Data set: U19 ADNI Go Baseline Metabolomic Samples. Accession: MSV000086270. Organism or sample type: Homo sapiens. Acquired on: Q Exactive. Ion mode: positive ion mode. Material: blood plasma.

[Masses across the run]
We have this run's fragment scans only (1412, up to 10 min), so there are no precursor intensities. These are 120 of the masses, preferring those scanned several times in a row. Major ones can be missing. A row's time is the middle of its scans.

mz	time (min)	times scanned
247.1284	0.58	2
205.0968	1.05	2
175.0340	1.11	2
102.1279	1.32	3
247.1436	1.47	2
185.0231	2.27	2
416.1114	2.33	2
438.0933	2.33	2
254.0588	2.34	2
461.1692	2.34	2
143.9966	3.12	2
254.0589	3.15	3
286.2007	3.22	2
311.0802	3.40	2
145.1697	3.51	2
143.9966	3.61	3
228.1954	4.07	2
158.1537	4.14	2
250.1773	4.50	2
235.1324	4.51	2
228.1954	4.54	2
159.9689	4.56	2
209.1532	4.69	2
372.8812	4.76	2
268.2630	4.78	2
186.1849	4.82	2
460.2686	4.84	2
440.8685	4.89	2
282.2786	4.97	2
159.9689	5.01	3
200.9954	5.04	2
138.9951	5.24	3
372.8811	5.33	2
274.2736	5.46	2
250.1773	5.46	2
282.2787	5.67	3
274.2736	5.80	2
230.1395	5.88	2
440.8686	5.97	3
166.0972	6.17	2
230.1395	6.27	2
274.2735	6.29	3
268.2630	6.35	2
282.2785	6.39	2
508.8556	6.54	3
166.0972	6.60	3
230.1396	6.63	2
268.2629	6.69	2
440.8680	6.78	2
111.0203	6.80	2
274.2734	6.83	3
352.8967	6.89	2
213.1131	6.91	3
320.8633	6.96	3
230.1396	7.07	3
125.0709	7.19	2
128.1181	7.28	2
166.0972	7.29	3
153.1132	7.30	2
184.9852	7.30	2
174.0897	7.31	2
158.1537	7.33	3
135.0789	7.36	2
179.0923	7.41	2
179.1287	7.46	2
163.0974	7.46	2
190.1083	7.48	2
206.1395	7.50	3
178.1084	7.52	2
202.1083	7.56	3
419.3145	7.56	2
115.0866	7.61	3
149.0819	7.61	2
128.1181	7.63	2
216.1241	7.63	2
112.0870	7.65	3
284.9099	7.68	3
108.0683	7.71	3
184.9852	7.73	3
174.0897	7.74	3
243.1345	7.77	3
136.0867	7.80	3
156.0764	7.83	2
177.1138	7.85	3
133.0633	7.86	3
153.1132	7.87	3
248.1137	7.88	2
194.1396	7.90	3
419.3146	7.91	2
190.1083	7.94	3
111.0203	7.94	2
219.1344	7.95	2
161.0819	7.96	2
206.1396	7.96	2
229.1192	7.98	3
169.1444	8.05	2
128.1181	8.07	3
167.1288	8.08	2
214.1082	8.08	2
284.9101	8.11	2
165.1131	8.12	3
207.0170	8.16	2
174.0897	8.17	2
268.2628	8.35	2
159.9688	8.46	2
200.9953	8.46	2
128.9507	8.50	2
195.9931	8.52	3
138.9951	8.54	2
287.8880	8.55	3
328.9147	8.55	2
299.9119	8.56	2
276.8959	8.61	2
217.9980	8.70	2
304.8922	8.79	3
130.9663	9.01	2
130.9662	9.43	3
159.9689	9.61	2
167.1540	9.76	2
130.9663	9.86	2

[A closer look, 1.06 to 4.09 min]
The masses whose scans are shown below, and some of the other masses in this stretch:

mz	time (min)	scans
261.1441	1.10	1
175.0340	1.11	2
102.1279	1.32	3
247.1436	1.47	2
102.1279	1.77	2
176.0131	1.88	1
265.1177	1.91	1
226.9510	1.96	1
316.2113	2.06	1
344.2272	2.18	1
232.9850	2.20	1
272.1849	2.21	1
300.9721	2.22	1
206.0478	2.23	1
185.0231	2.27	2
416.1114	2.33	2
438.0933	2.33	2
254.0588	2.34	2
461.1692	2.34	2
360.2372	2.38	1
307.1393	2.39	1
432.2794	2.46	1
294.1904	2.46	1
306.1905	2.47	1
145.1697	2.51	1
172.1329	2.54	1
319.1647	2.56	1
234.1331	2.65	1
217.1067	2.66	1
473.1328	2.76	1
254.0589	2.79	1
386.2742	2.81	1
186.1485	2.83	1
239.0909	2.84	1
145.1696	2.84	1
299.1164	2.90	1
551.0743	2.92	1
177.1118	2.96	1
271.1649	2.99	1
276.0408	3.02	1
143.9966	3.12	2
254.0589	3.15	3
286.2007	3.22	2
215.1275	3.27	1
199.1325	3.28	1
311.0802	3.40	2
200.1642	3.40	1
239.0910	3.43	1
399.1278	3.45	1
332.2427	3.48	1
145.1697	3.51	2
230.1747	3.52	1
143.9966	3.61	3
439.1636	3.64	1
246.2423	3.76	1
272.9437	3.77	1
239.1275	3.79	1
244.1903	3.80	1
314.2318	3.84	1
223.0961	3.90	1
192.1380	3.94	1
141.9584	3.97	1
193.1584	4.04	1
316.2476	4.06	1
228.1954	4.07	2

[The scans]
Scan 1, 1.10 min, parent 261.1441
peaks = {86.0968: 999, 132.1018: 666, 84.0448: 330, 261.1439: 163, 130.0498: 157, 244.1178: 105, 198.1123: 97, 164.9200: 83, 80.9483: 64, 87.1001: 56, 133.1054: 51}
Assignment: Level 2: gamma-Glutamylleucine | C11H20N2O5 | [M+H]+ | CC(C)CC(NC(=O)CCC(N)C(=O)O)C(=O)O No standard was run, so an isomer is possible.
Fragment ions:
  84.0448 C4H6NO+
  86.0968 C5H12N+
  130.0498 C5H8NO3+
  132.1018 C6H14NO2+
  198.1123 C10H16NO3+ (CH5NO2 lost)
  244.1178 C11H18NO5+ (NH3 lost)
  261.1439 C11H21N2O5+ precursor

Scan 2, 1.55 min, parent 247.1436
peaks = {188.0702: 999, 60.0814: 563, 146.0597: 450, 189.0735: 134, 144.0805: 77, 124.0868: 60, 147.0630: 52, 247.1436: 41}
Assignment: [M+H]+ of Hypaphorine (C14H18N2O2); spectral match. C[N+](C)(C)C(Cc1c[nH]c2ccccc12)C(=O)[O-].
Fragment ions:
  60.0814 C3H10N+ protonated trimethylamine
  144.0805 C10H10N+
  146.0597 C9H8NO+
  188.0702 C11H10NO2+ (C3H9N lost)
  247.1436 C14H19N2O2+ precursor

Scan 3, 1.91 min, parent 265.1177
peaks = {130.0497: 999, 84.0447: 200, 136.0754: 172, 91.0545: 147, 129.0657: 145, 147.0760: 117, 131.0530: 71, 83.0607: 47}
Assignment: Level 2: Phenylacetylglutamine | C13H16N2O4 | [M+H]+ | NC(=O)CCC(NC(=O)Cc1ccccc1)C(=O)O.
Fragment ions:
  83.0607 C4H7N2+
  84.0447 C4H6NO+
  91.0545 C7H7+ benzyl/tropylium
  129.0657 C5H9N2O2+
  130.0497 C5H8NO3+
  136.0754 C8H10NO+
  147.0760 C5H11N2O3+

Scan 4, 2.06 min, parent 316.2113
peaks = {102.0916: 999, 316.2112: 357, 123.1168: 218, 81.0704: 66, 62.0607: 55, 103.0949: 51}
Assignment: Ion C16H30NO5+, likely [M+H]+ of C16H29NO5; structure open.
Fragment ions:
  62.0607 C2H8NO+
  81.0704 C6H9+
  102.0916 C5H12NO+
  123.1168 C9H15+
  316.2112 C16H30NO5+ precursor
Ranked candidates for C16H29NO5 [M+H]+:
  COC(=O)CCC(=O)OCCN1C(C)(C)CC(O)CC1(C)C, p=11%
  CC1(C)CC(OC(=O)CCCC(=O)O)CC(C)(C)N1CCO (in silico), p=3%
  COC(=O)CCC(=O)OC1CC(C)(C)N(CCO)C(C)(C)C1 (in silico), p=3%
  none of these, p=83%

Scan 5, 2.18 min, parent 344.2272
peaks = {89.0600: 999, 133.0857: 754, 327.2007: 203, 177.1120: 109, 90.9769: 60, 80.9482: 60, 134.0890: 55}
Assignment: [M+NH4]+ of C14H30O8: heptaethylene glycol, OCCOCCOCCOCCOCCOCCOCCO.
Fragment ions:
  89.0600 C4H9O2+
  133.0857 C6H13O3+
  177.1120 C8H17O4+
  327.2007 C14H31O8+ (NH3 lost)
Ranked candidates for C14H30O8 [M+NH4]+:
  heptaethylene glycol, OCCOCCOCCOCCOCCOCCOCCO, p=94%
  none of these, p=6%

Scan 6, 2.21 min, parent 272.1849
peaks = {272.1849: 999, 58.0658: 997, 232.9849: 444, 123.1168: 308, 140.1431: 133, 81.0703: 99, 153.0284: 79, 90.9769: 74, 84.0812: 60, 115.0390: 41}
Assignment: Ion C14H26NO4+, likely [M+H]+ of C14H25NO4; structure open.
Fragment ions:
  58.0658 C3H8N+
  81.0703 C6H9+
  84.0812 C5H10N+
  115.0390 C5H7O3+
  123.1168 C9H15+
  140.1431 C9H18N+
  272.1849 C14H26NO4+ precursor
Ranked candidates for C14H25NO4 [M+H]+:
  CC1(C)CC(OC(=O)CCCC(=O)O)CC(C)(C)N1, p=40%
  COC(=O)CCC(=O)OC1CC(C)(C)NC(C)(C)C1, p=32%
  CC(CC(=O)OC1CC(C)(C)NC(C)(C)C1)C(=O)O, p=8%
  none of these, p=20%

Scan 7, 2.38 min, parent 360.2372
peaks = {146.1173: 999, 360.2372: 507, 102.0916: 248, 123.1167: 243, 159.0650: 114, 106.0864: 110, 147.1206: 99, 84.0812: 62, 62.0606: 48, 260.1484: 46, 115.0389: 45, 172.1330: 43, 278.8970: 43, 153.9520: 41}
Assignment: Ion C18H34NO6+, likely [M+H]+ of C18H33NO6; structure open.
Fragment ions:
  62.0606 C2H8NO+
  84.0812 C5H10N+
  102.0916 C5H12NO+
  106.0864 C4H12NO2+
  115.0389 C5H7O3+
  123.1167 C9H15+
  146.1173 C7H16NO2+
  159.0650 C7H11O4+
  172.1330 C9H18NO2+
  260.1484 C12H22NO5+
  360.2372 C18H34NO6+ precursor
Ranked candidates for C18H33NO6 [M+H]+:
  COC(=O)CCC(=O)OC1CC(C)(C)N(OCC(C)(C)O)C(C)(C)C1, p=4%
  CC(C)(O)CON1C(C)(C)CC(OC(=O)CCCC(=O)O)CC1(C)C, p=3%
  CC1(C)CC(O)CC(C)(C)N1CCOCCOC(=O)CCCC(=O)O (in silico), p=3%
  none of these, p=90%

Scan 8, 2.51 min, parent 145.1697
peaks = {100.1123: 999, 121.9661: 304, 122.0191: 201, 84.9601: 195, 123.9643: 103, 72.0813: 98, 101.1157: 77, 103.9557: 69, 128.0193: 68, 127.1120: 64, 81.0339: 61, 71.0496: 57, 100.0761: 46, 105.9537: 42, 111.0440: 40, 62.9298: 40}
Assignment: Ion C8H21N2+, likely [M+H]+ of C8H20N2; structure open.
Fragment ions:
  72.0813 C4H10N+ (C4H11N lost)
  100.1123 C6H14N+ (C2H7N lost)
Ranked candidates for C8H20N2 [M+H]+:
  N,N'-diethylbutane-1,4-diamine, CCNCCCCNCC, p=27%
  none of these, p=73%

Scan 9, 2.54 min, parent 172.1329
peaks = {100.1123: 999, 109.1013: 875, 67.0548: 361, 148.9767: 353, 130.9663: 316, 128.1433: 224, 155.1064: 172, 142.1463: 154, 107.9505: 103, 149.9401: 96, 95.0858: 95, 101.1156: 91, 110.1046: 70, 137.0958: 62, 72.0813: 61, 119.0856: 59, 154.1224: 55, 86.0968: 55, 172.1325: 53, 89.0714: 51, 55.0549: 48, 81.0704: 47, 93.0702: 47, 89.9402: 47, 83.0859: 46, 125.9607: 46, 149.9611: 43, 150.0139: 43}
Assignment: Composition C9H18NO2+; not identified further.
Fragment ions:
  55.0549 C4H7+
  67.0548 C5H7+
  81.0704 C6H9+ (C3H9NO2 lost)
  83.0859 C6H11+ (C3H7NO2 lost)
  93.0702 C7H9+
  95.0858 C7H11+ (C2H7NO2 lost)
  109.1013 C8H13+ (CH5NO2 lost)
  119.0856 C9H11+ (2 H2O + NH3 lost)
  137.0958 C9H13O+ (H2O + NH3 lost)
  154.1224 C9H16NO+ (H2O lost)
  155.1064 C9H15O2+ (NH3 lost)
  172.1325 C9H18NO2+ precursor

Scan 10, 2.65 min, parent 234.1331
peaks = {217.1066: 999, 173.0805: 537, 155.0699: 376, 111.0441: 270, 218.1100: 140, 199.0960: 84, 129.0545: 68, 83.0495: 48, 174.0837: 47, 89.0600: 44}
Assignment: Composition C10H20NO5+; not identified further.
Fragment ions:
  83.0495 C5H7O+
  89.0600 C4H9O2+
  111.0441 C6H7O2+
  129.0545 C6H9O3+
  155.0699 C8H11O3+
  173.0805 C8H13O4+ (C2H7NO lost)
  199.0960 C10H15O4+ (H2O + NH3 lost)
  217.1066 C10H17O5+ (NH3 lost)

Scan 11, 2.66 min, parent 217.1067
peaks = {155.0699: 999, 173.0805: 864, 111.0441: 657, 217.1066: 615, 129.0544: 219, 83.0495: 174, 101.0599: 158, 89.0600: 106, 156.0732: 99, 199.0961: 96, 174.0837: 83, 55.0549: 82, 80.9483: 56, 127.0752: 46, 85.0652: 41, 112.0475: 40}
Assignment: Composition C10H17O5+; not identified further.
Fragment ions:
  55.0549 C4H7+
  83.0495 C5H7O+
  85.0652 C5H9O+
  89.0600 C4H9O2+
  101.0599 C5H9O2+
  111.0441 C6H7O2+
  127.0752 C7H11O2+ (C3H6O3 lost)
  129.0544 C6H9O3+ (C4H8O2 lost)
  155.0699 C8H11O3+ (C2H6O2 lost)
  173.0805 C8H13O4+ (C2H4O lost)
  199.0961 C10H15O4+ (H2O lost)
  217.1066 C10H17O5+ precursor

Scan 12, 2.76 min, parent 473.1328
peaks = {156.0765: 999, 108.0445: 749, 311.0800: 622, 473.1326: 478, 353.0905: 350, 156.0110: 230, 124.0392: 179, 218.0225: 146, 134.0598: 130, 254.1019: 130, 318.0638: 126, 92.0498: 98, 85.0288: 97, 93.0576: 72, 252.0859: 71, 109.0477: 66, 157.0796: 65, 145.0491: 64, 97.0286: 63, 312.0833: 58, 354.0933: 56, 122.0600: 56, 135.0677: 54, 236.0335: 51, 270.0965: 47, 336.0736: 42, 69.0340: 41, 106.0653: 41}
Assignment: Ion C18H25N4O9S+, likely [M+H]+ of C18H24N4O9S; structure open.
Fragment ions:
  69.0340 C4H5O+
  85.0288 C4H5O2+
  92.0498 C6H6N+
  97.0286 C5H5O2+
  106.0653 C7H8N+
  108.0445 C6H6NO+
  122.0600 C7H8NO+
  124.0392 C6H6NO2+
  134.0598 C8H8NO+
  145.0491 C6H9O4+
  156.0110 C6H6NO2S+
  156.0765 C6H10N3O2+
  218.0225 C6H8N3O4S+
  252.0859 C12H14NO5+
  254.1019 C12H16NO5+
  270.0965 C12H16NO6+
  311.0800 C12H15N4O4S+
  318.0638 C12H16NO7S+
  473.1326 C18H25N4O9S+ precursor
Ranked candidates for C18H24N4O9S [M+H]+:
  COc1cc(NS(=O)(=O)c2ccc(NC3OC(CO)C(O)C(O)C3O)cc2)nc(OC)n1 (in silico), p=18%
  none of these, p=82%

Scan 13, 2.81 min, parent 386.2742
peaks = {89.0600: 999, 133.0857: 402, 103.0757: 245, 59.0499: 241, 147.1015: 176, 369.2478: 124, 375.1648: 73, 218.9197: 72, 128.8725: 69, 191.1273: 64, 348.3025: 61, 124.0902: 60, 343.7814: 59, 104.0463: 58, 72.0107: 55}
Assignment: Ion C17H40NO8+, likely [M+NH4]+ of C17H36O8; structure open.
Fragment ions:
  59.0499 C3H7O+
  89.0600 C4H9O2+
  103.0757 C5H11O2+
  133.0857 C6H13O3+
  147.1015 C7H15O3+
  191.1273 C9H19O4+
  369.2478 C17H37O8+ (NH3 lost)

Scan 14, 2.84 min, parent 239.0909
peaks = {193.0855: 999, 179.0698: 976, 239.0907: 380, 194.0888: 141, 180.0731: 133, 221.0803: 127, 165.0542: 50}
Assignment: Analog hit: 3-hydroxy-4,6-nonadienoic acid | CCC=CC=CC(O)CC(=O)O | [M+H-H2O]+ | delta +86.0004 | +C3H2O3. Ion formula C12H15O5+. The scaffold is a hypothesis.
Fragment ions:
  165.0542 C9H9O3+ (C3H6O2 lost)
  179.0698 C10H11O3+ (C2H4O2 lost)
  193.0855 C11H13O3+ (CH2O2 lost)
  221.0803 C12H13O4+ (H2O lost)
  239.0907 C12H15O5+ precursor

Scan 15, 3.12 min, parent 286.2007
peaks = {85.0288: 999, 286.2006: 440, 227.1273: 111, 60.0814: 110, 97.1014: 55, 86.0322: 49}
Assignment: Composition C15H28NO4+; not identified further.
Fragment ions:
  60.0814 C3H10N+
  85.0288 C4H5O2+
  97.1014 C7H13+
  227.1273 C12H19O4+ (C3H9N lost)
  286.2006 C15H28NO4+ precursor

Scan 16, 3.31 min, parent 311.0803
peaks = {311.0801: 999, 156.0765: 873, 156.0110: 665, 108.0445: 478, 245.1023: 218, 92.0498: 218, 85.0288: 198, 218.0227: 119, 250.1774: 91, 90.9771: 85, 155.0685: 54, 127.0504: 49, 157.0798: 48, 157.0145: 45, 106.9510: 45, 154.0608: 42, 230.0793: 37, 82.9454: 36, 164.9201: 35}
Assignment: C12H14N4O4S, seen as [M+H]+. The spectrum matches Sulfadimethoxine, COc1cc(NS(=O)(=O)c2ccc(N)cc2)nc(OC)n1 (MSI level 2). The isomer Sulfadoxine (COc1ncnc(NS(=O)(=O)c2ccc(N)cc2)c1OC) fits about as well.
Fragment ions:
  92.0498 C6H6N+
  108.0445 C6H6NO+
  127.0504 C5H7N2O2+
  154.0608 C6H8N3O2+
  156.0110 C6H6NO2S+
  156.0765 C6H10N3O2+
  218.0227 C6H8N3O4S+ (C6H7N lost)
  245.1023 C12H13N4O2+ (H2O2S lost)
  311.0801 C12H15N4O4S+ precursor

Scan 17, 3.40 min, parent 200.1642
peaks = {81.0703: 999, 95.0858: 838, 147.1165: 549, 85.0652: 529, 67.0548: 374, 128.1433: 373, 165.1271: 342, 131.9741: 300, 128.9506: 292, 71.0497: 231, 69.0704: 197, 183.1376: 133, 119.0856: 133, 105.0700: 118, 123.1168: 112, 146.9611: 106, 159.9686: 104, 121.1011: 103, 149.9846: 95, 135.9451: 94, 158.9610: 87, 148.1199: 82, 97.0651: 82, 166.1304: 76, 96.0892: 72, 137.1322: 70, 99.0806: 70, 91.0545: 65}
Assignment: Composition C11H22NO2+; not identified further.
Fragment ions:
  67.0548 C5H7+
  69.0704 C5H9+
  71.0497 C4H7O+
  81.0703 C6H9+
  85.0652 C5H9O+
  91.0545 C7H7+
  95.0858 C7H11+
  97.0651 C6H9O+
  99.0806 C6H11O+
  105.0700 C8H9+
  119.0856 C9H11+
  121.1011 C9H13+
  123.1168 C9H15+ (C2H7NO2 lost)
  137.1322 C10H17+ (CH5NO2 lost)
  147.1165 C11H15+ (2 H2O + NH3 lost)
  165.1271 C11H17O+ (H2O + NH3 lost)
  183.1376 C11H19O2+ (NH3 lost)

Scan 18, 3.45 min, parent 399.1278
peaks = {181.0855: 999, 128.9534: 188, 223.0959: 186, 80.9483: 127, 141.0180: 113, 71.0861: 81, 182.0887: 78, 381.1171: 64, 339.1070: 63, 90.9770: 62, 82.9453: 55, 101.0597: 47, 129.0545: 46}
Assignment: Composition C18H23O10+; not identified further.
Fragment ions:
  71.0861 C5H11+
  101.0597 C5H9O2+
  129.0545 C6H9O3+
  141.0180 C6H5O4+
  181.0855 C10H13O3+
  223.0959 C12H15O4+
  339.1070 C16H19O8+ (C2H4O2 lost)
  381.1171 C18H21O9+ (H2O lost)

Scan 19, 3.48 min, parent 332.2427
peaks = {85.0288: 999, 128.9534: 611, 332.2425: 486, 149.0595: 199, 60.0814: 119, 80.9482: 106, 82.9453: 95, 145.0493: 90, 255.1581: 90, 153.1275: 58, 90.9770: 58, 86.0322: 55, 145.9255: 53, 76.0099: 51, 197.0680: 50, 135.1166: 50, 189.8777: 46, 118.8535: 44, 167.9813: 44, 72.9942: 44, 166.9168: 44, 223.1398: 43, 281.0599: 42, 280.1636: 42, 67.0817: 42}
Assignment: CAR 10:0;O, C17H33NO5, [M+H]+; acylcarnitine by its class-specific fragments.
Fragment ions:
  60.0814 C3H10N+
  85.0288 C4H5O2+
  135.1166 C10H15+
  145.0493 C6H9O4+
  149.0595 C9H9O2+
  153.1275 C10H17O+
  255.1581 C14H23O4+
  332.2425 C17H34NO5+ precursor

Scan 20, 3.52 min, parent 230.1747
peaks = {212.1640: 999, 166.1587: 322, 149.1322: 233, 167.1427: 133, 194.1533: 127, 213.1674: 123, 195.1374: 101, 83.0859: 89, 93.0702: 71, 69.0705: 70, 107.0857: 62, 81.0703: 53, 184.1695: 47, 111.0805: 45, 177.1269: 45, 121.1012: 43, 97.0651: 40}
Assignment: Ion C12H24NO3+, likely [M+H]+ of C12H23NO3; structure open.
Fragment ions:
  69.0705 C5H9+
  81.0703 C6H9+
  83.0859 C6H11+
  93.0702 C7H9+
  97.0651 C6H9O+
  107.0857 C8H11+
  111.0805 C7H11O+
  121.1012 C9H13+
  149.1322 C11H17+
  166.1587 C11H20N+ (CH2O2 + H2O lost)
  167.1427 C11H19O+ (CH5NO2 lost)
  177.1269 C12H17O+ (2 H2O + NH3 lost)
  184.1695 C11H22NO+ (CH2O2 lost)
  194.1533 C12H20NO+ (2 H2O lost)
  195.1374 C12H19O2+ (H2O + NH3 lost)
  212.1640 C12H22NO2+ (H2O lost)
Ranked candidates for C12H23NO3 [M+H]+:
  12-amino-12-oxododecanoic acid, NC(=O)CCCCCCCCCCC(=O)O (in silico), p=21%
  none of these, p=79%

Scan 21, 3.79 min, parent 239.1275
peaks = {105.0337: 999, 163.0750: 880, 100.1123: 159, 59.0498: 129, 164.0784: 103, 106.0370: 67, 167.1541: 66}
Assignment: Ion C13H19O4+, likely [M+H]+ of C13H18O4; structure open.
Fragment ions:
  59.0498 C3H7O+
  105.0337 C7H5O+
  163.0750 C10H11O2+ (C3H8O2 lost)
Ranked candidates for C13H18O4 [M+H]+:
  1-(1-hydroxypropan-2-yloxy)propan-2-yl benzoate, CC(CO)OCC(C)OC(=O)c1ccccc1, p=5%
  3-(3-hydroxypropoxy)propyl benzoate, O=C(OCCCOCCCO)c1ccccc1, p=4%
  1-(2-hydroxypropoxy)propan-2-yl benzoate, CC(O)COCC(C)OC(=O)c1ccccc1, p=3%
  none of these, p=88%

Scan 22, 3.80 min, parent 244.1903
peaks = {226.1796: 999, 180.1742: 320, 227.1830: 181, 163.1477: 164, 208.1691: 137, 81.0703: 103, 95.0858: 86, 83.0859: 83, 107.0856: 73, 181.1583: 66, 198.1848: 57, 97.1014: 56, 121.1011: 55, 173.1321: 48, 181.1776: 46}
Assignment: Ion C13H26NO3+, likely [M+H]+ of C13H25NO3; structure open.
Fragment ions:
  81.0703 C6H9+
  83.0859 C6H11+
  95.0858 C7H11+
  97.1014 C7H13+
  107.0856 C8H11+
  121.1011 C9H13+
  163.1477 C12H19+
  173.1321 C13H17+
  180.1742 C12H22N+ (CH2O2 + H2O lost)
  181.1583 C12H21O+ (CH5NO2 lost)
  198.1848 C12H24NO+ (CH2O2 lost)
  208.1691 C13H22NO+ (2 H2O lost)
  226.1796 C13H24NO2+ (H2O lost)
Ranked candidates for C13H25NO3 [M+H]+:
  13-amino-13-oxotridecanoic acid, NC(=O)CCCCCCCCCCCC(=O)O (in silico), p=21%
  none of these, p=79%

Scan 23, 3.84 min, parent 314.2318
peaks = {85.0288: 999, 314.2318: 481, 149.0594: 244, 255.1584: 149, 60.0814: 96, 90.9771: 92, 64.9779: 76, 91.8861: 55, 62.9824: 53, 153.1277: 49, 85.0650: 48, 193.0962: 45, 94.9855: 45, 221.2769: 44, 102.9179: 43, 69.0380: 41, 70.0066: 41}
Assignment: Level 3: CAR 10:1 | C17H31NO4 | [M+H]+.
Fragment ions:
  60.0814 C3H10N+
  85.0288 C4H5O2+
  85.0650 C5H9O+
  149.0594 C9H9O2+
  153.1277 C10H17O+
  255.1584 C14H23O4+ (C3H9N lost)
  314.2318 C17H32NO4+ precursor

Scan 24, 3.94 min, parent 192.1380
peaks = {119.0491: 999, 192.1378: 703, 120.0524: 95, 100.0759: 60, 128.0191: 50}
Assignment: Composition C12H18NO+; not identified further.
Fragment ions:
  100.0759 C5H10NO+ (C7H8 lost)
  119.0491 C8H7O+ (C4H11N lost)
  192.1378 C12H18NO+ precursor

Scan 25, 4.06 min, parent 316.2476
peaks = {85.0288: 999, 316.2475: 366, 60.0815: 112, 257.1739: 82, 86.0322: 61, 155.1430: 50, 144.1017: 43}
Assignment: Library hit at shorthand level: CAR 10:0 | C17H33NO4 | [M+H]+.
Fragment ions:
  60.0815 C3H10N+
  85.0288 C4H5O2+
  144.1017 C7H14NO2+
  155.1430 C10H19O+
  257.1739 C14H25O4+ (C3H9N lost)
  316.2475 C17H34NO4+ precursor

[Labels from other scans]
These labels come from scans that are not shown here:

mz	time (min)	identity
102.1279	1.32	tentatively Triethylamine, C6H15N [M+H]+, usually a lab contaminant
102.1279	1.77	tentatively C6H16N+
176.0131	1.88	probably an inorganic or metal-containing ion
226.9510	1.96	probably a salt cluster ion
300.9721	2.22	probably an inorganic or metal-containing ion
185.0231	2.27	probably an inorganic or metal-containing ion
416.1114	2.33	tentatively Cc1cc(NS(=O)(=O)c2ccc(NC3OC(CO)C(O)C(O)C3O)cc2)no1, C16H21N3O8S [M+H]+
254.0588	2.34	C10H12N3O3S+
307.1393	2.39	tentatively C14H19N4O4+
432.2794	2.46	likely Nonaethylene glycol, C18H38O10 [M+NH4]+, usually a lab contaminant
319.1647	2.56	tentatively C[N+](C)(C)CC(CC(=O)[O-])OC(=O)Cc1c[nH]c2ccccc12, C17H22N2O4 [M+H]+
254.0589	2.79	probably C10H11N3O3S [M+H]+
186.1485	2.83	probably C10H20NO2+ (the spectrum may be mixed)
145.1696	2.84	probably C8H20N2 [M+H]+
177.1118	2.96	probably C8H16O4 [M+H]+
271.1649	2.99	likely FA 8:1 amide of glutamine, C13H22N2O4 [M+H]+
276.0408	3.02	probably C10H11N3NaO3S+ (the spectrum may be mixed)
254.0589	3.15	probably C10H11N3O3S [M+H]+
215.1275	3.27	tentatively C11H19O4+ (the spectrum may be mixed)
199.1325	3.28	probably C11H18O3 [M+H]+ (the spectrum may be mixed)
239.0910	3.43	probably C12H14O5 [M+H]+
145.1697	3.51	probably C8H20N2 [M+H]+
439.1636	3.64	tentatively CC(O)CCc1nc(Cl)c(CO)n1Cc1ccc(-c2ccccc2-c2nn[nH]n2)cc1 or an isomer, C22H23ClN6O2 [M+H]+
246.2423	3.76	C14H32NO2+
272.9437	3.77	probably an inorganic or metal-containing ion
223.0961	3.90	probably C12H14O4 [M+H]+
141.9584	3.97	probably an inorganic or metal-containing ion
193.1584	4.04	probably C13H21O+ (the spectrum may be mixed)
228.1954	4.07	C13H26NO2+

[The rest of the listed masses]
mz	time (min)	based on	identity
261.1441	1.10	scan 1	putatively gamma-Glutamylleucine or an isomer, C11H20N2O5 [M+H]+
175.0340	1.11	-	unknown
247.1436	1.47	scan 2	putatively Hypaphorine, C14H18N2O2 [M+H]+
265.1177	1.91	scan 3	putatively Phenylacetylglutamine, C13H16N2O4 [M+H]+
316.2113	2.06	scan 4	probably C16H29NO5 [M+H]+
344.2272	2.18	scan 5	heptaethylene glycol, C14H30O8 [M+NH4]+, usually a lab contaminant
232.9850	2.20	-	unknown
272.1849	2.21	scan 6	probably C14H25NO4 [M+H]+
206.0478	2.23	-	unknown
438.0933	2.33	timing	probably [M+Na]+ of the molecule that gives 416.1114 (C16H21N3O8S)
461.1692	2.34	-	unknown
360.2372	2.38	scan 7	probably C18H33NO6 [M+H]+
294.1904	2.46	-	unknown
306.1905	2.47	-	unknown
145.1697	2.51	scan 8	probably C8H20N2 [M+H]+
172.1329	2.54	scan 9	C9H18NO2+
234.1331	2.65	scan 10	C10H20NO5+
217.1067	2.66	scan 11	C10H17O5+
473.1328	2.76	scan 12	probably C18H24N4O9S [M+H]+
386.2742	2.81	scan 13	probably C17H36O8 [M+NH4]+
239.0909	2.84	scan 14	C12H15O5+
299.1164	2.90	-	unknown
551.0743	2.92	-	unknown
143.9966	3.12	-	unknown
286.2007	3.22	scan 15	C15H28NO4+
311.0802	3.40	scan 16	putatively Sulfadimethoxine or an isomer, C12H14N4O4S [M+H]+, often an added standard
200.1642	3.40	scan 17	C11H22NO2+
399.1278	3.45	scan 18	C18H23O10+
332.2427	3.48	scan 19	CAR 10:0;O, C17H33NO5 [M+H]+
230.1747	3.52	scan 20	probably C12H23NO3 [M+H]+
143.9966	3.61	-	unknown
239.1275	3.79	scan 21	probably C13H18O4 [M+H]+
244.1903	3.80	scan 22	probably C13H25NO3 [M+H]+
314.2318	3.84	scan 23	CAR 10:1, C17H31NO4 [M+H]+
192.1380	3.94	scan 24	C12H18NO+
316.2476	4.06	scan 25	putatively CAR 10:0, C17H33NO4 [M+H]+

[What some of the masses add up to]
- At 2.33 min, 2 masses probably come from one molecule, tentatively Cc1cc(NS(=O)(=O)c2ccc(NC3OC(CO)C(O)C(O)C3O)cc2)no1 (C16H21N3O8S): 416.1114 [M+H]+ and 438.0933 [M+Na]+.